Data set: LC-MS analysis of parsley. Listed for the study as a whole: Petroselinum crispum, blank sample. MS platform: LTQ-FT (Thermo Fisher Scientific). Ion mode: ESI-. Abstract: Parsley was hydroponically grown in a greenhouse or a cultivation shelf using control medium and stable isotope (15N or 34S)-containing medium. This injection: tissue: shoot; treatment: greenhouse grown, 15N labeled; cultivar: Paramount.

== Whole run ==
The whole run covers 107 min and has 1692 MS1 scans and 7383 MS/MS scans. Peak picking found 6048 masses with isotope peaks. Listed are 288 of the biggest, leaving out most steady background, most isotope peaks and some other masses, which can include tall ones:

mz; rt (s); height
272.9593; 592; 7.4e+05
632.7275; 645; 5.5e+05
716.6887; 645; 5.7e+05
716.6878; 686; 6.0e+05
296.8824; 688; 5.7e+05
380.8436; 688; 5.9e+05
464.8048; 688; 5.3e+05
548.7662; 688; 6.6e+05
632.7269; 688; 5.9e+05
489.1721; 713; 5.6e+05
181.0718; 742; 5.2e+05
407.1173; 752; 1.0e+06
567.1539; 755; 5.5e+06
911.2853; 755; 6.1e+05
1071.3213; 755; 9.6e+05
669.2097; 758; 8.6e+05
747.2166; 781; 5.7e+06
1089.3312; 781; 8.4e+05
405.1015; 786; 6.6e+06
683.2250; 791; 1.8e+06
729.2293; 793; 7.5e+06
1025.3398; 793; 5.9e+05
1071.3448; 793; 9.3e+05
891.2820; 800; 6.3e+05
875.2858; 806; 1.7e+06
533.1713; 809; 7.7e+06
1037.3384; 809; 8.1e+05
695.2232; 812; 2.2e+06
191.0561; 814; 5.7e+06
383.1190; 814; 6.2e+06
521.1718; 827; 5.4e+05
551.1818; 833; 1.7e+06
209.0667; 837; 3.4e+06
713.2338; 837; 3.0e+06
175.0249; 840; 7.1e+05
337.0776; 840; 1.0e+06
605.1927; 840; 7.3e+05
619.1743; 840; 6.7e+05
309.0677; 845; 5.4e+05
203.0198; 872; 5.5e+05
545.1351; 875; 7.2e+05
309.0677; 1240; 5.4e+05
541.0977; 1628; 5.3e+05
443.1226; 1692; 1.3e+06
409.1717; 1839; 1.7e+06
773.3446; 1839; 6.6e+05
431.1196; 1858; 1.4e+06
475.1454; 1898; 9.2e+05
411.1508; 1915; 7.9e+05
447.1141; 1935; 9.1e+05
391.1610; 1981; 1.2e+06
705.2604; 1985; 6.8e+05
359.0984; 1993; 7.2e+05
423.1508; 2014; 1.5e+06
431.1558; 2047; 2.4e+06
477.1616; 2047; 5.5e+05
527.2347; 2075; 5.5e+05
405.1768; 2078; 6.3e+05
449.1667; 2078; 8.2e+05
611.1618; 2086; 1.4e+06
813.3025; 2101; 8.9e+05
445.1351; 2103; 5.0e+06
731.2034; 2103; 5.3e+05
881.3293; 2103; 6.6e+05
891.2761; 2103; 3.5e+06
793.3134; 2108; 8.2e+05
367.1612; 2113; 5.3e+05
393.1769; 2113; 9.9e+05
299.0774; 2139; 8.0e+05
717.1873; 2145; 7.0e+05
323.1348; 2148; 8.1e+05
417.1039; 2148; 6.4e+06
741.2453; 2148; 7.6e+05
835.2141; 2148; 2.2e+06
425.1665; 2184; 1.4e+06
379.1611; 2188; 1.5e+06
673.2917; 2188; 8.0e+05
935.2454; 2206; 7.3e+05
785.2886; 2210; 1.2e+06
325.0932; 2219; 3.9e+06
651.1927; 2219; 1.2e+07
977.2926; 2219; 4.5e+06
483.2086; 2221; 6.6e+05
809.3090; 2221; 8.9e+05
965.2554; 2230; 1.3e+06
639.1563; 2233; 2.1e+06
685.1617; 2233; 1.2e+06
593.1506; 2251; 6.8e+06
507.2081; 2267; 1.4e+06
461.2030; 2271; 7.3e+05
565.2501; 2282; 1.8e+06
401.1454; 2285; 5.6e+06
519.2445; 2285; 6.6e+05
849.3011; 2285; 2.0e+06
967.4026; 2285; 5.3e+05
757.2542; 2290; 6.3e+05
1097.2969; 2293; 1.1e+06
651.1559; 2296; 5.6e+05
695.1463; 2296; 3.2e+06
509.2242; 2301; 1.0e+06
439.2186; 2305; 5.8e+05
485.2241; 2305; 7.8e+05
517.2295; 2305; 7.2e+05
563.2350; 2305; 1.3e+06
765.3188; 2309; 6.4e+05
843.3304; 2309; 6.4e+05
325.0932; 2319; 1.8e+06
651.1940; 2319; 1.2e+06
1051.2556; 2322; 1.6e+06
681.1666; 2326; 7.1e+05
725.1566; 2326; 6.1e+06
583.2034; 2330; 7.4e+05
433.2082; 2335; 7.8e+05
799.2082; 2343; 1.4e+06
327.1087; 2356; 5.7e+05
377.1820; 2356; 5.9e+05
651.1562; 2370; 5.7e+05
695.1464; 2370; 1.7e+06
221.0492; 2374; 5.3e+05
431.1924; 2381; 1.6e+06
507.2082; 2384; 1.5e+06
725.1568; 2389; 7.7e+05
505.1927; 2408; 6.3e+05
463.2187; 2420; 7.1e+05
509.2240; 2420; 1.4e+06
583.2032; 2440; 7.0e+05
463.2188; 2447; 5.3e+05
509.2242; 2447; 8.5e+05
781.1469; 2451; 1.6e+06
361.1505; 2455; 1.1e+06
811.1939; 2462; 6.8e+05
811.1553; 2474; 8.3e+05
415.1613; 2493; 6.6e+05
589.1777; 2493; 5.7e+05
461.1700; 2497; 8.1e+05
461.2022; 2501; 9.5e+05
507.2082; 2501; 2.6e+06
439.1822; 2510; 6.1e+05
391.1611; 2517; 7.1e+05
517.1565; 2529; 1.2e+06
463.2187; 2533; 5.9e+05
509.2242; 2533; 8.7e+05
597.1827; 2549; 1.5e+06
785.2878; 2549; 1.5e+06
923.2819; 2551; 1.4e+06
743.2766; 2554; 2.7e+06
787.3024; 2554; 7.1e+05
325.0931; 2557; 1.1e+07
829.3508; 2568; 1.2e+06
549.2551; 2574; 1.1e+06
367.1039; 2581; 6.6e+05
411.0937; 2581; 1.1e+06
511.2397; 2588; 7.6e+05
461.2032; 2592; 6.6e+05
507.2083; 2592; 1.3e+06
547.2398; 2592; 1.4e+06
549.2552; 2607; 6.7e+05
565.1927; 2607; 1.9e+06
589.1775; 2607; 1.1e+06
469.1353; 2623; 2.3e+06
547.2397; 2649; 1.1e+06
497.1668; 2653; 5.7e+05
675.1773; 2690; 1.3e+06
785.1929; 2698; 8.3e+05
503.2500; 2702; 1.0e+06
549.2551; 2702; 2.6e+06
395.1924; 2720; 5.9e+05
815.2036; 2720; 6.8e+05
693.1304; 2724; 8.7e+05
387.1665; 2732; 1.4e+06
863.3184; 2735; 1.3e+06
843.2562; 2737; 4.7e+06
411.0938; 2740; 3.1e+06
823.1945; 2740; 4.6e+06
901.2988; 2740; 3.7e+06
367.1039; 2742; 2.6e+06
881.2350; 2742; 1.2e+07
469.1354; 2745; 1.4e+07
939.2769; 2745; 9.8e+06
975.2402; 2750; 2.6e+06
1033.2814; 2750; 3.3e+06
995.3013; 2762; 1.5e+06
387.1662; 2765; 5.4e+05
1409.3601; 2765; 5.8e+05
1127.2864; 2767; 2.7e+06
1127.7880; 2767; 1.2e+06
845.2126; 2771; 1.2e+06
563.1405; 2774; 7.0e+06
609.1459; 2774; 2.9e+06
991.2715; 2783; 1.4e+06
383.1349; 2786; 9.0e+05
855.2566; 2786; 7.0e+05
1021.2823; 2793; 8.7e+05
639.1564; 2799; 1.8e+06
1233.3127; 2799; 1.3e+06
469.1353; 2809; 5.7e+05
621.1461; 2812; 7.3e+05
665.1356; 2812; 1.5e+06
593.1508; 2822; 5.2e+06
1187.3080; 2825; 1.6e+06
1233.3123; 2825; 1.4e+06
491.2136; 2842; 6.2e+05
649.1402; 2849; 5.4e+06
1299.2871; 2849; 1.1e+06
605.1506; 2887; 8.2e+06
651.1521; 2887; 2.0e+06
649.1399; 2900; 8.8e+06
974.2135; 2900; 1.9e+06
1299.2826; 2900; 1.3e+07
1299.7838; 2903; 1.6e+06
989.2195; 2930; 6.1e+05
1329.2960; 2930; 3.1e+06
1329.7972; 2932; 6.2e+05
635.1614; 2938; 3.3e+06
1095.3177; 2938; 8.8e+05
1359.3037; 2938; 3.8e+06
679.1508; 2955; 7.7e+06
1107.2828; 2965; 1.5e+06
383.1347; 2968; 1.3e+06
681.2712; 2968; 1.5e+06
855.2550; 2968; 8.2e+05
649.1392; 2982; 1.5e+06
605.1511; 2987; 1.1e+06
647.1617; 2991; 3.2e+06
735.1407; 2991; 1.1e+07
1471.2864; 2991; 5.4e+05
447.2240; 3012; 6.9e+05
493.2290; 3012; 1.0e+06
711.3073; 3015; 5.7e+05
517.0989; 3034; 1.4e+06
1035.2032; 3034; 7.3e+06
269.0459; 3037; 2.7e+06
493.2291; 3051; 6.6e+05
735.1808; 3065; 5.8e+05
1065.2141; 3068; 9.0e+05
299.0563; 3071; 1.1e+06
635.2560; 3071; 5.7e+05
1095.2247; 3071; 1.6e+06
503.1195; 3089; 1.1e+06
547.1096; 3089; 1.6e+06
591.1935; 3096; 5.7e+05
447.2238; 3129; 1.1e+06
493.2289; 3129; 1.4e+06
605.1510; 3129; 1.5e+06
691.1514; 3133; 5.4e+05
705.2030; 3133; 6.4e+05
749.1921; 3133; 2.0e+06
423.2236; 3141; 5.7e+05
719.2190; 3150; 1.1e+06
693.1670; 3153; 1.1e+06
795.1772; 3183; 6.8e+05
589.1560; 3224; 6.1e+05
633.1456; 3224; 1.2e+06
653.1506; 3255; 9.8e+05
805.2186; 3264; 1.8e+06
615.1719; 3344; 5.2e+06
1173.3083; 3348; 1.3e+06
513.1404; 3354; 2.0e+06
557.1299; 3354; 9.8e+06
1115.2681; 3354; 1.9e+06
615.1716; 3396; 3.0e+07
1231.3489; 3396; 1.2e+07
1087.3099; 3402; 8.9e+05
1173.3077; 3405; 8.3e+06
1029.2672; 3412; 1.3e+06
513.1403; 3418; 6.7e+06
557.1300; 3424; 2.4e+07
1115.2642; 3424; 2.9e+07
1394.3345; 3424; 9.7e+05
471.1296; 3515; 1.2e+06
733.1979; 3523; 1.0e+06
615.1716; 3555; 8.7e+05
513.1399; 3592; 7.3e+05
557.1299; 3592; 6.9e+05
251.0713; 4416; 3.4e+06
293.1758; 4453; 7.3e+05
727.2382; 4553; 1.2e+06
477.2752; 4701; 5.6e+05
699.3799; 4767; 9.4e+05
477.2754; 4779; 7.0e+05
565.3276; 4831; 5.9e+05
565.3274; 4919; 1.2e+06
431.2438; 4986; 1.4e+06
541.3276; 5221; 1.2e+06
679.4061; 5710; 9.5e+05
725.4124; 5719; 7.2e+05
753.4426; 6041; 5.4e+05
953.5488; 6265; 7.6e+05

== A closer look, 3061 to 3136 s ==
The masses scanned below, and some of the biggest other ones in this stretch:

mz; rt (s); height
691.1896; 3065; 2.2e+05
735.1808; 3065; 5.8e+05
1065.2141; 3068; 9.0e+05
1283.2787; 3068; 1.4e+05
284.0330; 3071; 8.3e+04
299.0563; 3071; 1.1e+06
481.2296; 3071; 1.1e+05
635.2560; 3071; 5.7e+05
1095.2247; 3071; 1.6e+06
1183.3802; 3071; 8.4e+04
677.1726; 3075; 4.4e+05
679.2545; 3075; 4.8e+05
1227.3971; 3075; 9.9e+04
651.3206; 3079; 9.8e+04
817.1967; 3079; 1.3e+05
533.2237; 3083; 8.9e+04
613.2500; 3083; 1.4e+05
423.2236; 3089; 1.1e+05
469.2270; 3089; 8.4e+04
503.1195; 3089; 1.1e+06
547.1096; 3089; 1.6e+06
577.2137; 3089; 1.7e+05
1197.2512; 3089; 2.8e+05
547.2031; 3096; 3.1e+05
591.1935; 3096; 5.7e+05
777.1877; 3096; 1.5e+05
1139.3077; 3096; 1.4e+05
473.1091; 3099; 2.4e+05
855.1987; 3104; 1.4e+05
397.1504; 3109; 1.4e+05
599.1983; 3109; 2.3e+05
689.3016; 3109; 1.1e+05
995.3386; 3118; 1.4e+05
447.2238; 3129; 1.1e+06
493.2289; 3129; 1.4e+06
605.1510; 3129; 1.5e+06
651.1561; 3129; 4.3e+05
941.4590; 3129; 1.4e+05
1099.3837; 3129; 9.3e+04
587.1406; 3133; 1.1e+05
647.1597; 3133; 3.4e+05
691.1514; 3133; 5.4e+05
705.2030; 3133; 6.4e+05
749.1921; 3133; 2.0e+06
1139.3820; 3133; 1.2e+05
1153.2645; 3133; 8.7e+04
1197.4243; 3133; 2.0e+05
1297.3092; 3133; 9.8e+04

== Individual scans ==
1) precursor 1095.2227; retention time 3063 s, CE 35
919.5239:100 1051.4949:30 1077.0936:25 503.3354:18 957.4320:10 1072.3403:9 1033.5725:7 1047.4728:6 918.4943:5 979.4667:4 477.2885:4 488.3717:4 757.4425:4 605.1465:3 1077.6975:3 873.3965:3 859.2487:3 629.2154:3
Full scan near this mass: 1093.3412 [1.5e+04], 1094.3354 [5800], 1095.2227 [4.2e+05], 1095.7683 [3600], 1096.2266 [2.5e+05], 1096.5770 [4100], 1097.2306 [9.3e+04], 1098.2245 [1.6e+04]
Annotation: Tentative composition C50H47O28-. This ion alone may not settle the call. Some main peaks are unassigned, so the spectrum may be mixed.

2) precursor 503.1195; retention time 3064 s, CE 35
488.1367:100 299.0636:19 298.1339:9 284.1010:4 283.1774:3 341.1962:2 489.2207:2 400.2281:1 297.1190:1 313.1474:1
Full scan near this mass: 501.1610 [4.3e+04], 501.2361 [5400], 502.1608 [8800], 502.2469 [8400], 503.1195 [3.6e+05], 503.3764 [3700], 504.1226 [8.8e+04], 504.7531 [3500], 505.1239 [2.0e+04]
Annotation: Tentative composition C24H23O12-. This scan alone may not settle the call. Some main peaks are unassigned, so the spectrum may be mixed.

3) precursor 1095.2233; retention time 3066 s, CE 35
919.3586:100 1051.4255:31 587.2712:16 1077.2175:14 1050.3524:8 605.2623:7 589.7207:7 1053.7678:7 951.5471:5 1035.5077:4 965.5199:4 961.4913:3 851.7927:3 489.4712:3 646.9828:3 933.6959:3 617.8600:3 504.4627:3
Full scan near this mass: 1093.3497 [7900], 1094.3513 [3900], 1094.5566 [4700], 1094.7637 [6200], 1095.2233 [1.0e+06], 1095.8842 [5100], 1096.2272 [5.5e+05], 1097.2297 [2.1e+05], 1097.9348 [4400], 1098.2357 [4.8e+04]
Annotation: Tentative composition C50H47O28-. This ion alone may not settle the call. Some main peaks are unassigned, so the spectrum may be mixed.

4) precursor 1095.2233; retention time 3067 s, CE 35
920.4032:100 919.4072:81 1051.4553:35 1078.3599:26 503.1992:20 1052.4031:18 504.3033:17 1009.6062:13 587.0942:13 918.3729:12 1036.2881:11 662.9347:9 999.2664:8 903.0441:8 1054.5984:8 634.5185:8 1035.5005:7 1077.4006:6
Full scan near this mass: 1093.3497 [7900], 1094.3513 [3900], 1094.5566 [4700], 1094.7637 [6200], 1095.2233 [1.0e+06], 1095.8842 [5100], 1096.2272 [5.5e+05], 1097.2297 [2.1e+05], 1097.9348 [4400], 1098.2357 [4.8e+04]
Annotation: Tentative composition C50H47O28-. This ion alone may not settle the call. Some main peaks are unassigned, so the spectrum may be mixed.

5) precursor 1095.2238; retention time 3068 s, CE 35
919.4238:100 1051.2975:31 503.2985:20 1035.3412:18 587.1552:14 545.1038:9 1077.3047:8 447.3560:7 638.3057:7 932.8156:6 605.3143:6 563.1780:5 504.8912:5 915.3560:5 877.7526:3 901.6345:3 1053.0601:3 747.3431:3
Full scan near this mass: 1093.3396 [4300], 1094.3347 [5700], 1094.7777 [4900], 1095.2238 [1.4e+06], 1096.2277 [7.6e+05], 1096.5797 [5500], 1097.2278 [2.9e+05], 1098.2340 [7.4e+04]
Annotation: Tentative composition C50H47O28-. This ion alone may not settle the call. Some main peaks are unassigned, so the spectrum may be mixed.

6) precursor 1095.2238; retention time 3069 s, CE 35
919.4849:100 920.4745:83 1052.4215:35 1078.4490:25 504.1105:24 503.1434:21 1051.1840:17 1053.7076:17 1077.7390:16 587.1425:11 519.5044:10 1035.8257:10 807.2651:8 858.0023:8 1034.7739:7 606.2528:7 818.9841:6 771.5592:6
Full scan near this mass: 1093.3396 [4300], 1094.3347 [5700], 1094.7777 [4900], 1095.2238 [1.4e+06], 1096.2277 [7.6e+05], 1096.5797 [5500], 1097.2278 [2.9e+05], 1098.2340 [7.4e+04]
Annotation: Tentative composition C50H47O28-. This ion alone may not settle the call. Some main peaks are unassigned, so the spectrum may be mixed.

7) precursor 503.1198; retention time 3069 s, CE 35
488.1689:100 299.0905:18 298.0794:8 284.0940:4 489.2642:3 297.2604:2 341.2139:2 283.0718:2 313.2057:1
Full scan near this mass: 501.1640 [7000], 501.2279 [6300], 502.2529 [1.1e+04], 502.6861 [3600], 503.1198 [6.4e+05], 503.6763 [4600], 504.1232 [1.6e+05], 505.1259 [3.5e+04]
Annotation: Tentative composition C24H23O12-. This scan alone may not settle the call. Some main peaks are unassigned, so the spectrum may be mixed.

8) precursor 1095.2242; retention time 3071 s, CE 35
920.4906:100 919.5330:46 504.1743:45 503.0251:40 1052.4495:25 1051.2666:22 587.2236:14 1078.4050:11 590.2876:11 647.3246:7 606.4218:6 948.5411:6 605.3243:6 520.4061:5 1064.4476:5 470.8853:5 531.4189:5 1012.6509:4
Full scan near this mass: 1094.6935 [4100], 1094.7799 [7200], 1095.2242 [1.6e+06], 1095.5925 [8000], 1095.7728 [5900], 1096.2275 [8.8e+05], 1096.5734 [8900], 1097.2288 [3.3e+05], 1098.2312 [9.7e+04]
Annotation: Tentative composition C50H47O28-. Some main peaks are unassigned, so the spectrum may be mixed.

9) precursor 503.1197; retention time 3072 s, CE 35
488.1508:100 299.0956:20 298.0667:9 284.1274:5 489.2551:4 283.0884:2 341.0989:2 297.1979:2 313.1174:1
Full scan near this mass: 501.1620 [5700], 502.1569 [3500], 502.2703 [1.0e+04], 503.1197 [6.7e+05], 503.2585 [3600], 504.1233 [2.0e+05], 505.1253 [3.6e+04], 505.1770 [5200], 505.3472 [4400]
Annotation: Tentative composition C24H23O12-. This scan alone may not settle the call. Some main peaks are unassigned, so the spectrum may be mixed.

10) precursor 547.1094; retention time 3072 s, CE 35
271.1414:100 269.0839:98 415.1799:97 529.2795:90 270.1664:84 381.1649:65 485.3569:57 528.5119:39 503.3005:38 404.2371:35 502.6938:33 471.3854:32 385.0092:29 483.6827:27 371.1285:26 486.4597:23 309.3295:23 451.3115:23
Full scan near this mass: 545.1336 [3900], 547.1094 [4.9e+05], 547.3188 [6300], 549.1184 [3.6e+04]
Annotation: Tentative composition C25H23O14-. Some main peaks are unassigned, so the spectrum may be mixed.

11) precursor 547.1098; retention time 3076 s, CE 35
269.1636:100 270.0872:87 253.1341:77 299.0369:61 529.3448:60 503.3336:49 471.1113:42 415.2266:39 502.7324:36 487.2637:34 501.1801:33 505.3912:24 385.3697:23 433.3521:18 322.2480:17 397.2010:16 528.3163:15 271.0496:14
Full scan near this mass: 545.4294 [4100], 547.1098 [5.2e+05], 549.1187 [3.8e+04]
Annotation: Tentative composition C25H23O14-. This scan alone may not settle the call. Some main peaks are unassigned, so the spectrum may be mixed.

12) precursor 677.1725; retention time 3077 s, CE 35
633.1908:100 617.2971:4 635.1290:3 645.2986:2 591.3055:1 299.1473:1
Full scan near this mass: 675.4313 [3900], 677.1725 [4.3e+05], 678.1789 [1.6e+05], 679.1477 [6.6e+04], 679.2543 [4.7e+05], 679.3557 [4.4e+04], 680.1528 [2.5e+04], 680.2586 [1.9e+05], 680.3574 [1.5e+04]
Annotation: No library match. Formula candidates: C23H39N2O17P2- 0.18.

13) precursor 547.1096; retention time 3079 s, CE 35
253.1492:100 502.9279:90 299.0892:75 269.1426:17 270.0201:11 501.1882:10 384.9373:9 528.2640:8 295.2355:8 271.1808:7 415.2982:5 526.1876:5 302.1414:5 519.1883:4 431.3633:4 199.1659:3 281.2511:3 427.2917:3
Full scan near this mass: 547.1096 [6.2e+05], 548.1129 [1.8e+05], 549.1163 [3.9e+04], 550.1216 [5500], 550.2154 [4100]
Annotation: Tentative composition C25H23O14-. This scan alone may not settle the call. Some main peaks are unassigned, so the spectrum may be mixed.

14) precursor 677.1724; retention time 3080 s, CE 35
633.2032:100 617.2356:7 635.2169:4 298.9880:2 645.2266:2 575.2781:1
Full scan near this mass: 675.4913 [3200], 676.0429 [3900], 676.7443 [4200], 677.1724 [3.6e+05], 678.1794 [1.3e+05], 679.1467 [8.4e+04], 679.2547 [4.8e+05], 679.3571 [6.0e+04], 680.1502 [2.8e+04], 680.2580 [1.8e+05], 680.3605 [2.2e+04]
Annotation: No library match. Formula candidates: C28H37O17S- 0.13.

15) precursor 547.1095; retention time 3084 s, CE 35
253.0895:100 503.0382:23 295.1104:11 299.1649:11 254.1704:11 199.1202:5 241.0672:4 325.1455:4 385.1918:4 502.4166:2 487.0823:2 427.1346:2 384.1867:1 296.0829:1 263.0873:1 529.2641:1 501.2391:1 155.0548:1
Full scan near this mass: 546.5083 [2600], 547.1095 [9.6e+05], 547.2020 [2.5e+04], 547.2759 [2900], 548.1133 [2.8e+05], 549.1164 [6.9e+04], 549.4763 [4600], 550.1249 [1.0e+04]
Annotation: Tentative composition C25H23O14-. This scan alone may not settle the call.

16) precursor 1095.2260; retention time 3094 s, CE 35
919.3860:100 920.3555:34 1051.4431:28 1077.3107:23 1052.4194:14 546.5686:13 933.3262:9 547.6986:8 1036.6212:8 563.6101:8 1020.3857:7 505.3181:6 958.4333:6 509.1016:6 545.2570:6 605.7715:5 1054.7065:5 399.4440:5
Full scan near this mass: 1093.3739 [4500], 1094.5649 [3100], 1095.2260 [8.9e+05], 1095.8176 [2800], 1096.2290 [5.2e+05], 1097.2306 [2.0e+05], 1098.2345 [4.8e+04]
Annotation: Tentative composition C50H47O28-. Some main peaks are unassigned, so the spectrum may be mixed.

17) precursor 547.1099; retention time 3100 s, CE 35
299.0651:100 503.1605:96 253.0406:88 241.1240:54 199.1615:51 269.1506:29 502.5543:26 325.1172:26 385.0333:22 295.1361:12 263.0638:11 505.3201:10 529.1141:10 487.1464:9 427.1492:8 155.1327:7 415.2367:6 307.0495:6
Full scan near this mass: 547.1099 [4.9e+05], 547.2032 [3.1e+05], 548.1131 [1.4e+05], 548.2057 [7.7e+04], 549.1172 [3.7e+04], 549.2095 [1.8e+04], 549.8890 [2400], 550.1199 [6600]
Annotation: Tentative composition C25H23O14-. This scan alone may not settle the call. Some main peaks are unassigned, so the spectrum may be mixed.

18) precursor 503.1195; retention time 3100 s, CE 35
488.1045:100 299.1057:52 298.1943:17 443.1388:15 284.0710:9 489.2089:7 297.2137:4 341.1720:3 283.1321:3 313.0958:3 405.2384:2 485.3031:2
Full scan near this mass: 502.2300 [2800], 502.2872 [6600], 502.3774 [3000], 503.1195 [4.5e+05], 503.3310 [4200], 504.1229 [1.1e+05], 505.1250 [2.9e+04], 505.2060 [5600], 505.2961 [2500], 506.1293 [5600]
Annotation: Tentative composition C24H23O12-. This scan alone may not settle the call. Some main peaks are unassigned, so the spectrum may be mixed.

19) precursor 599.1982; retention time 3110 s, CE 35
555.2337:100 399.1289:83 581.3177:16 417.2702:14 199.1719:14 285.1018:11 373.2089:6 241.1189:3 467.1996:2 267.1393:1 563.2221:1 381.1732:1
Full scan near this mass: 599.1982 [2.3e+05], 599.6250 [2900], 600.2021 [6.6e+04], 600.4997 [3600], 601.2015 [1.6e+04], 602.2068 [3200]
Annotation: Tentative composition C27H35O15-. This scan alone may not settle the call. Some main peaks are unassigned, so the spectrum may be mixed.

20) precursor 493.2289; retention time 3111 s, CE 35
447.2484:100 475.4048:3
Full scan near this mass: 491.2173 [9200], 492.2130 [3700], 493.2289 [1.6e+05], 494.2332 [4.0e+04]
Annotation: Tentative composition C22H37O12-. This scan alone may not settle the call. Some main peaks are unassigned, so the spectrum may be mixed.

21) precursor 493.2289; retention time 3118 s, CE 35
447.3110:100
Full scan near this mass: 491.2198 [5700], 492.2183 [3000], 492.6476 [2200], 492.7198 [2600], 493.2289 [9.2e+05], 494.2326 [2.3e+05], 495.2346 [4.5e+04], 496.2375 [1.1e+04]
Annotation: Tentative composition C22H37O12-. This scan alone may not settle the call. Some main peaks are unassigned, so the spectrum may be mixed.

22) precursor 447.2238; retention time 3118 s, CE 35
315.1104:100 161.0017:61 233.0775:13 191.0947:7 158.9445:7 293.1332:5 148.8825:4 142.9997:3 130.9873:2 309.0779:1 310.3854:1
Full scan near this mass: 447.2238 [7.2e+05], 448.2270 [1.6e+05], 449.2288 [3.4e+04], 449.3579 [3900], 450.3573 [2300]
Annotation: Tentative composition C21H35O10-. This ion alone may not settle the call.

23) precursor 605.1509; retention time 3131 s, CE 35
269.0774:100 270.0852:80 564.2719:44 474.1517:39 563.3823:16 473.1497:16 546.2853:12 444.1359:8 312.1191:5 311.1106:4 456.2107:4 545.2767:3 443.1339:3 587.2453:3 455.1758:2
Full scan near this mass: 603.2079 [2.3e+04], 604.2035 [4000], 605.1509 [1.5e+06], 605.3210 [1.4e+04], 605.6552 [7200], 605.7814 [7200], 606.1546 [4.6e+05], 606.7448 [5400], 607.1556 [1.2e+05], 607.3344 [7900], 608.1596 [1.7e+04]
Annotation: Tentative composition C28H29O15-. This ion alone may not settle the call. Some main peaks are unassigned, so the spectrum may be mixed.

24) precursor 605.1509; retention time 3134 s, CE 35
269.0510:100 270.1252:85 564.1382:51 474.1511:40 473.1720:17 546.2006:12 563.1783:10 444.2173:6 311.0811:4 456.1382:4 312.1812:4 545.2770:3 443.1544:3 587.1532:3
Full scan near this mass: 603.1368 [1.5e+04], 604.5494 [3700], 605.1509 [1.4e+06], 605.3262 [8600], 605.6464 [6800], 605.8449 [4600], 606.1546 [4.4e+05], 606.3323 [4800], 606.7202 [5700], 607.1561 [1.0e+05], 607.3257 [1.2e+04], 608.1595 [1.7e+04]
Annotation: Tentative composition C28H29O15-. This scan alone may not settle the call. Confidence 0.77.
Peaks:
m/z 474.1511 C24H26O10-•
m/z 270.1252 C17H18O3-•
m/z 269.0510 C8H13O10-

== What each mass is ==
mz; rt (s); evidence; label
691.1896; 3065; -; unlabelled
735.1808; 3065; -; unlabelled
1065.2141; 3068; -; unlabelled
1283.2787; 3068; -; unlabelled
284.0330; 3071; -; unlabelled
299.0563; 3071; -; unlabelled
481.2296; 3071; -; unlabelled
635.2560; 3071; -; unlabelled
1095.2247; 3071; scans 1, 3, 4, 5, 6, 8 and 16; tentatively C50H47O28- (the spectrum may be mixed)
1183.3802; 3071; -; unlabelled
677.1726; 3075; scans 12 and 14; unlabelled
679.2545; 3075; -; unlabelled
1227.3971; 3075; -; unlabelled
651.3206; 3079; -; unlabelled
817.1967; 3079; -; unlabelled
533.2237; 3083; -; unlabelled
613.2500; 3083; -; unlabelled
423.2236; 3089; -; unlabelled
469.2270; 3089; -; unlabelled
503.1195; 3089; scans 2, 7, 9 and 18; tentatively C24H23O12- (the spectrum may be mixed)
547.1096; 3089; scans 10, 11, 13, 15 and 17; tentatively C25H23O14- (the spectrum may be mixed)
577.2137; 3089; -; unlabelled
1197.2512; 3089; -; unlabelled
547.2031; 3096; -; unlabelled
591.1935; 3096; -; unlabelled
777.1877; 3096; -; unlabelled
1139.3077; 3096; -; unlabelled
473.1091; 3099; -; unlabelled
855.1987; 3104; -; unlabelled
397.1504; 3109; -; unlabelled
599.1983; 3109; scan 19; tentatively C27H35O15- (the spectrum may be mixed)
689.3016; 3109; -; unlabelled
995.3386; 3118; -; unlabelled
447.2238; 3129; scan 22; tentatively C21H35O10-
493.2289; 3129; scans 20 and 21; tentatively C22H37O12- (the spectrum may be mixed)
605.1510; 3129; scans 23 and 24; tentatively C28H29O15- (the spectrum may be mixed), which with 651.1561 and 587.1406 fits [M-H]- of C28H30O15
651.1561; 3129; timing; probably [M+HCOO]- of the molecule that gives 605.1510 (tentatively C28H30O15)
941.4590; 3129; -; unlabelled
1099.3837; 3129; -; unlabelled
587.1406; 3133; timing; probably [M-H-H2O]- of the molecule that gives 605.1510 (tentatively C28H30O15)
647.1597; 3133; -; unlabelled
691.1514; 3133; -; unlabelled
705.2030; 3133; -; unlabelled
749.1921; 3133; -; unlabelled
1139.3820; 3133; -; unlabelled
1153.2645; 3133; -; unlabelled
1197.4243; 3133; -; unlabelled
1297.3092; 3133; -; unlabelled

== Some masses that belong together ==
- At 3129 s, 3 masses probably come from one molecule, C28H30O15: 605.1510 [M-H]-, 651.1561 [M+HCOO]- and 587.1406 [M-H-H2O]-.